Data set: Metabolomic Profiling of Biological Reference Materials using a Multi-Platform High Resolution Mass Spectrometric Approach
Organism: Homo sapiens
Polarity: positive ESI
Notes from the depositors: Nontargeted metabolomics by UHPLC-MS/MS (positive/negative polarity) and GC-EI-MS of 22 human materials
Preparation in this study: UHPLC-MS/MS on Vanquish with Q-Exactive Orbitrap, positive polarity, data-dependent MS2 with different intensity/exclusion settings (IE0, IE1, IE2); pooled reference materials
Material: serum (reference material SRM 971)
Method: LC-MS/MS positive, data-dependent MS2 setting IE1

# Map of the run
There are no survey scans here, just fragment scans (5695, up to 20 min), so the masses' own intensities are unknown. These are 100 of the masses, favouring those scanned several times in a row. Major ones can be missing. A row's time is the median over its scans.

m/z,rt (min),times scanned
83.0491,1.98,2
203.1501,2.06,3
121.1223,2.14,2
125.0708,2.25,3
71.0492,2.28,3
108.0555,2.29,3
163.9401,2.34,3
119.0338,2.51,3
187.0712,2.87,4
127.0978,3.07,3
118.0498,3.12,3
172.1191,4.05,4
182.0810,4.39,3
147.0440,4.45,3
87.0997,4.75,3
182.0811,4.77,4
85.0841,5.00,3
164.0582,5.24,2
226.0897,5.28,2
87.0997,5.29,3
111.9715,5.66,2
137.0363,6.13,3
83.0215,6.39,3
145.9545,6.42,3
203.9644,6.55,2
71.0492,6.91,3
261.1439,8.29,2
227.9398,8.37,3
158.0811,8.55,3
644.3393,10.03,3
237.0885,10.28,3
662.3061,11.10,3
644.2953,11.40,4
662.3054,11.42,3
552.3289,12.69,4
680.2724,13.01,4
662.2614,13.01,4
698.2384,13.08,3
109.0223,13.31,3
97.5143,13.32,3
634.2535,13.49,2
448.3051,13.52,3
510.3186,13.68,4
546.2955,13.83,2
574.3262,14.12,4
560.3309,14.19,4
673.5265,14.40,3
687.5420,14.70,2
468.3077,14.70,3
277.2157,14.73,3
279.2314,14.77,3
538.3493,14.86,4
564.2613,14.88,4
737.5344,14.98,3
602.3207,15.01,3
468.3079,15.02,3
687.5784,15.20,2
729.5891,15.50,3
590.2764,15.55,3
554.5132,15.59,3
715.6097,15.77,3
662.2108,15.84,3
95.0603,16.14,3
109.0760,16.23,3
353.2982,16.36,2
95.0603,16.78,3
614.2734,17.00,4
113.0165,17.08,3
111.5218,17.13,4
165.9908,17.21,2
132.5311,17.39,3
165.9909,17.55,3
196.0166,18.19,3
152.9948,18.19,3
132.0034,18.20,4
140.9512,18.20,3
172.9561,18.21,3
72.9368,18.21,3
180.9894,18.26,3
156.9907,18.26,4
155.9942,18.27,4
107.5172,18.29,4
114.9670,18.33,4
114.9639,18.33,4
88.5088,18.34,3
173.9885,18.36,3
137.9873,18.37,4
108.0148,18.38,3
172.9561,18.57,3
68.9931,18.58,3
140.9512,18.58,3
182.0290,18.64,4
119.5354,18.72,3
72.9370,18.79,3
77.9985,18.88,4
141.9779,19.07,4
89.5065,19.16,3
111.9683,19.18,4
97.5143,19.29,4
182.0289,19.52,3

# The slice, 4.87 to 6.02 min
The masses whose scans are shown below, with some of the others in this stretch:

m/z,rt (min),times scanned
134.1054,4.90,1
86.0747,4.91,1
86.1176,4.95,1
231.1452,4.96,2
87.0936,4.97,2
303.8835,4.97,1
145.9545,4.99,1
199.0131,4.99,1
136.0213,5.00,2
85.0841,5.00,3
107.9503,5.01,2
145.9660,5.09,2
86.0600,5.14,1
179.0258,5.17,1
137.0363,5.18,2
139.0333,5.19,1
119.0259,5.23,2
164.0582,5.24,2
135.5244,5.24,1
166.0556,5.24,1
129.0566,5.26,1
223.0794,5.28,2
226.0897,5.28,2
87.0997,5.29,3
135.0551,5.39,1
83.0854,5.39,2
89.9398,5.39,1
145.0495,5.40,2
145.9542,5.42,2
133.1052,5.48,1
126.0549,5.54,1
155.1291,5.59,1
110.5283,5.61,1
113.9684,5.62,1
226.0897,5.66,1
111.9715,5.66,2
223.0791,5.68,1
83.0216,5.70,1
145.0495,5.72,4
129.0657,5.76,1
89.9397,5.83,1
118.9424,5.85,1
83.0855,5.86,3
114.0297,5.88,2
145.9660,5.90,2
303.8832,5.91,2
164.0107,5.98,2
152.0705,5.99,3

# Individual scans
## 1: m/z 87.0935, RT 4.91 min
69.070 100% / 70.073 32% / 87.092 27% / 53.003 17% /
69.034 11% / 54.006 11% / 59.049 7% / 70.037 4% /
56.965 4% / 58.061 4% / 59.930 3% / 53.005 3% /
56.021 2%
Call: Unknown.

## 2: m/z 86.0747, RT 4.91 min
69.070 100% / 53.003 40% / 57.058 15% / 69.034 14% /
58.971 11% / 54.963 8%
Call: Low-mass fragments fit 69.070 C5H9+.

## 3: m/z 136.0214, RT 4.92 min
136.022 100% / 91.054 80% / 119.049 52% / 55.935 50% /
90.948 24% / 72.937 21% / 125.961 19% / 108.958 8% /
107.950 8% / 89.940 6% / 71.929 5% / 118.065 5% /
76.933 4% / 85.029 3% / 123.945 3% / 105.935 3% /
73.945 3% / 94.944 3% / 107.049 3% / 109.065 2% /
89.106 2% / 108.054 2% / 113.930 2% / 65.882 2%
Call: Reads as inorganic or metal-containing ion.

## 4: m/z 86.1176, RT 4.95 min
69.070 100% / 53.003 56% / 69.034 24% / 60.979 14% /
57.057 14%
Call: No annotation.

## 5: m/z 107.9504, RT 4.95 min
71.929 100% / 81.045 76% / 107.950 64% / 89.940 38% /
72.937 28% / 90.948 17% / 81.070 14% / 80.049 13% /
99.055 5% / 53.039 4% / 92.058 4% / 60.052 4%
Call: Reads as inorganic or metal-containing ion.

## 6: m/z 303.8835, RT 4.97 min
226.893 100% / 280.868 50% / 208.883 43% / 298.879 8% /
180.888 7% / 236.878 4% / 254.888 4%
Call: Reads as inorganic or metal-containing ion.

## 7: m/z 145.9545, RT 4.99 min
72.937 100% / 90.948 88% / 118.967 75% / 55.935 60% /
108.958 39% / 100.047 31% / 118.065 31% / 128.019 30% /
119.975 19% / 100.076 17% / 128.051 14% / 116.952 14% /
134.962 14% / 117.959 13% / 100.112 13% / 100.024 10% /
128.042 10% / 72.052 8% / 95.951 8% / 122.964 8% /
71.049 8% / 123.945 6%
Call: Reads as inorganic or metal-containing ion.

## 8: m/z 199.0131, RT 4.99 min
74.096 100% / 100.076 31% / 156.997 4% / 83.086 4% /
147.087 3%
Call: No confident match or formula.

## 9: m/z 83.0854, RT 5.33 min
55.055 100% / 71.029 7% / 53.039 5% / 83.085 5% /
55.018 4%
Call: Composition C6H11+; not identified further.
Assigned peaks:
53.039: C4H5+
55.055: C4H7+
83.085: C6H11+ precursor

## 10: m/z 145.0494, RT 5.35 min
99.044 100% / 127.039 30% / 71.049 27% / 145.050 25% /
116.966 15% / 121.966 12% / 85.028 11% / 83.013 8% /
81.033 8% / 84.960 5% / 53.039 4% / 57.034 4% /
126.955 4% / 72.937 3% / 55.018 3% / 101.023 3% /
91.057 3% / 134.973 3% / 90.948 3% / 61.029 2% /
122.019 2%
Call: Composition C6H9O4+; not identified further.
Assigned peaks:
53.039: C4H5+
71.049: C4H7O+
81.033: C5H5O+
83.013: C4H3O2+
85.028: C4H5O2+
99.044: C5H7O2+
127.039: C6H7O3+
145.050: C6H9O4+ precursor

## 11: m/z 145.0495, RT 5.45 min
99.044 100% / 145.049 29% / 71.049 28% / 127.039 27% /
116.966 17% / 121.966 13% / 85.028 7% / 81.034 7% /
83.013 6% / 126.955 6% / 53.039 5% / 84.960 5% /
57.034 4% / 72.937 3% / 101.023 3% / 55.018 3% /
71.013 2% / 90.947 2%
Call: Composition C6H9O4+; not identified further.
Assigned peaks:
53.039: C4H5+
71.049: C4H7O+
81.034: C5H5O+
83.013: C4H3O2+
85.028: C4H5O2+
99.044: C5H7O2+
127.039: C6H7O3+
145.049: C6H9O4+ precursor

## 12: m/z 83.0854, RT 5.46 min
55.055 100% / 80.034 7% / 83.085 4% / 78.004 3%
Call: Composition C6H11+; not identified further.
Assigned peaks:
55.055: C4H7+
83.085: C6H11+ precursor

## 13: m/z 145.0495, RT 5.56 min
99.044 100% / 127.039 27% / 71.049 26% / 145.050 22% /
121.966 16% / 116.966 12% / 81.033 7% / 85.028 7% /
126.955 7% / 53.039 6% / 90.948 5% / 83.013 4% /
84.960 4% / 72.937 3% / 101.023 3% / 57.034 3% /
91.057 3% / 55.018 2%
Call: Composition C6H9O4+; not identified further.
Assigned peaks:
53.039: C4H5+
71.049: C4H7O+
81.033: C5H5O+
83.013: C4H3O2+
85.028: C4H5O2+
99.044: C5H7O2+
127.039: C6H7O3+
145.050: C6H9O4+ precursor

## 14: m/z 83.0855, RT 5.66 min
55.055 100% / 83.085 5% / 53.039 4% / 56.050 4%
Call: Composition C6H11+; not identified further.
Assigned peaks:
53.039: C4H5+
55.055: C4H7+
83.085: C6H11+ precursor

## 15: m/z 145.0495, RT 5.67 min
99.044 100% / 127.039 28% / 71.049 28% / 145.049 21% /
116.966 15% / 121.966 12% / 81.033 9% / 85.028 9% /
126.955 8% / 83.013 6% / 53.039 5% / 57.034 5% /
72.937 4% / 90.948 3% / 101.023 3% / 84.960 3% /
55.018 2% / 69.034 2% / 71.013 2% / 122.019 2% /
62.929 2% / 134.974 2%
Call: Composition C6H9O4+; not identified further.
Assigned peaks:
53.039: C4H5+
57.034: C3H5O+
71.049: C4H7O+
81.033: C5H5O+
83.013: C4H3O2+
85.028: C4H5O2+
99.044: C5H7O2+
127.039: C6H7O3+
145.049: C6H9O4+ precursor

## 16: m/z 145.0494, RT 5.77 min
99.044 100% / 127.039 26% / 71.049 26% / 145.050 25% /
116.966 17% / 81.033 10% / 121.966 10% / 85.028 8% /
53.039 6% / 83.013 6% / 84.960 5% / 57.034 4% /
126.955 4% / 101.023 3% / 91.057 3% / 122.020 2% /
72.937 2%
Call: Composition C6H9O4+; not identified further.
Assigned peaks:
53.039: C4H5+
57.034: C3H5O+
71.049: C4H7O+
81.033: C5H5O+
83.013: C4H3O2+
85.028: C4H5O2+
99.044: C5H7O2+
127.039: C6H7O3+
145.050: C6H9O4+ precursor

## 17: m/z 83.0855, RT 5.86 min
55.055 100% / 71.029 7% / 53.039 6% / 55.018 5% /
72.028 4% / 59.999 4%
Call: Composition C6H11+; not identified further.
Assigned peaks:
53.039: C4H5+
55.055: C4H7+

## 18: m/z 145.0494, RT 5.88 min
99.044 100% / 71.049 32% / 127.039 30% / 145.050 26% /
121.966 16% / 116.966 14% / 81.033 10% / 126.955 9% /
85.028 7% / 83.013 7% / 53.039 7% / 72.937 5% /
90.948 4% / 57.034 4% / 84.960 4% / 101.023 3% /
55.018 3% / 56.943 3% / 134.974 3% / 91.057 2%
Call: Composition C6H9O4+; not identified further.
Assigned peaks:
53.039: C4H5+
57.034: C3H5O+
71.049: C4H7O+
81.033: C5H5O+
83.013: C4H3O2+
85.028: C4H5O2+
99.044: C5H7O2+
127.039: C6H7O3+
145.050: C6H9O4+ precursor

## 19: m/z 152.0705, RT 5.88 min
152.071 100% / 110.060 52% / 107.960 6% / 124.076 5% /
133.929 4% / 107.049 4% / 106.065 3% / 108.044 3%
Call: Composition C8H10NO2+; not identified further.
Assigned peaks:
106.065: C7H8N+
107.049: C7H7O+
108.044: C6H6NO+
110.060: C6H8NO+
124.076: C7H10NO+
152.071: C8H10NO2+ precursor

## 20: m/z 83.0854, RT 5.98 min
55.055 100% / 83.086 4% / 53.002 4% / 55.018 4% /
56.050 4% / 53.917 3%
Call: Composition C6H11+; not identified further.
Assigned peaks:
55.055: C4H7+
83.086: C6H11+ precursor

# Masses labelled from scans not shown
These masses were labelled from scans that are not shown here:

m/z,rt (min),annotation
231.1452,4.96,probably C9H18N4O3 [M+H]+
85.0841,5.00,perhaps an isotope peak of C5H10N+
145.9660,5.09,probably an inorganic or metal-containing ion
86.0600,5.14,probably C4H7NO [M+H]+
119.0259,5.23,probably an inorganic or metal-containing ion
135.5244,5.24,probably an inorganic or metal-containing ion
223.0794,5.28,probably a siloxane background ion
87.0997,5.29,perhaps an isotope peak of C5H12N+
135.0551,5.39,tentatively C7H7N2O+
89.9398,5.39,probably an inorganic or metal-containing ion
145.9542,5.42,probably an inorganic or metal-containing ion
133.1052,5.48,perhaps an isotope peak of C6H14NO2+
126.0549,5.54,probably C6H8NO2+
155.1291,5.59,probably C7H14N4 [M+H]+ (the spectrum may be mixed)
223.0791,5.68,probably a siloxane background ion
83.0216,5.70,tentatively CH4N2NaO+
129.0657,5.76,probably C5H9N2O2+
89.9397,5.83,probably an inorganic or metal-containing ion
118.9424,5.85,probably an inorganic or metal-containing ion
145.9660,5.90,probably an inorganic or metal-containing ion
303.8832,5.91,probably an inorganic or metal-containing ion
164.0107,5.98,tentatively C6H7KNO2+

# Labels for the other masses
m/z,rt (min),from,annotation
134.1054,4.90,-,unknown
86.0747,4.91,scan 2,unknown
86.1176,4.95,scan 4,unknown
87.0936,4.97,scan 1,unknown
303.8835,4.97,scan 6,probably an inorganic or metal-containing ion
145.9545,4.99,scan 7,probably an inorganic or metal-containing ion
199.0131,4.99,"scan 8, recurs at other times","unknown (perhaps background, or a peak's tail)"
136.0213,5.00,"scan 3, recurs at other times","probably an inorganic or metal-containing ion (perhaps background, or a peak's tail)"
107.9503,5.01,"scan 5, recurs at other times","probably an inorganic or metal-containing ion (perhaps background, or a peak's tail)"
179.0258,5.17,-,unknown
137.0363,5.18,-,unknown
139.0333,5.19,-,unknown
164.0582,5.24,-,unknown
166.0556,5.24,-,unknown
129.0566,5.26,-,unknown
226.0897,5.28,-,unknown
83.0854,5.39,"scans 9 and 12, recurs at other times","C6H11+ (perhaps background, or a peak's tail)"
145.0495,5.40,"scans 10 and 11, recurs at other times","C6H9O4+ (perhaps background, or a peak's tail)"
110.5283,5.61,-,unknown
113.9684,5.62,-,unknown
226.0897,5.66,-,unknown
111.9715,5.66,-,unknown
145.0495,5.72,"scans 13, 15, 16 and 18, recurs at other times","C6H9O4+ (perhaps background, or a peak's tail)"
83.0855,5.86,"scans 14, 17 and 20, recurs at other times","C6H11+ (perhaps background, or a peak's tail)"
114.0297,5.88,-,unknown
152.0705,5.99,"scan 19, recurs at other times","C8H10NO2+ (perhaps background, or a peak's tail)"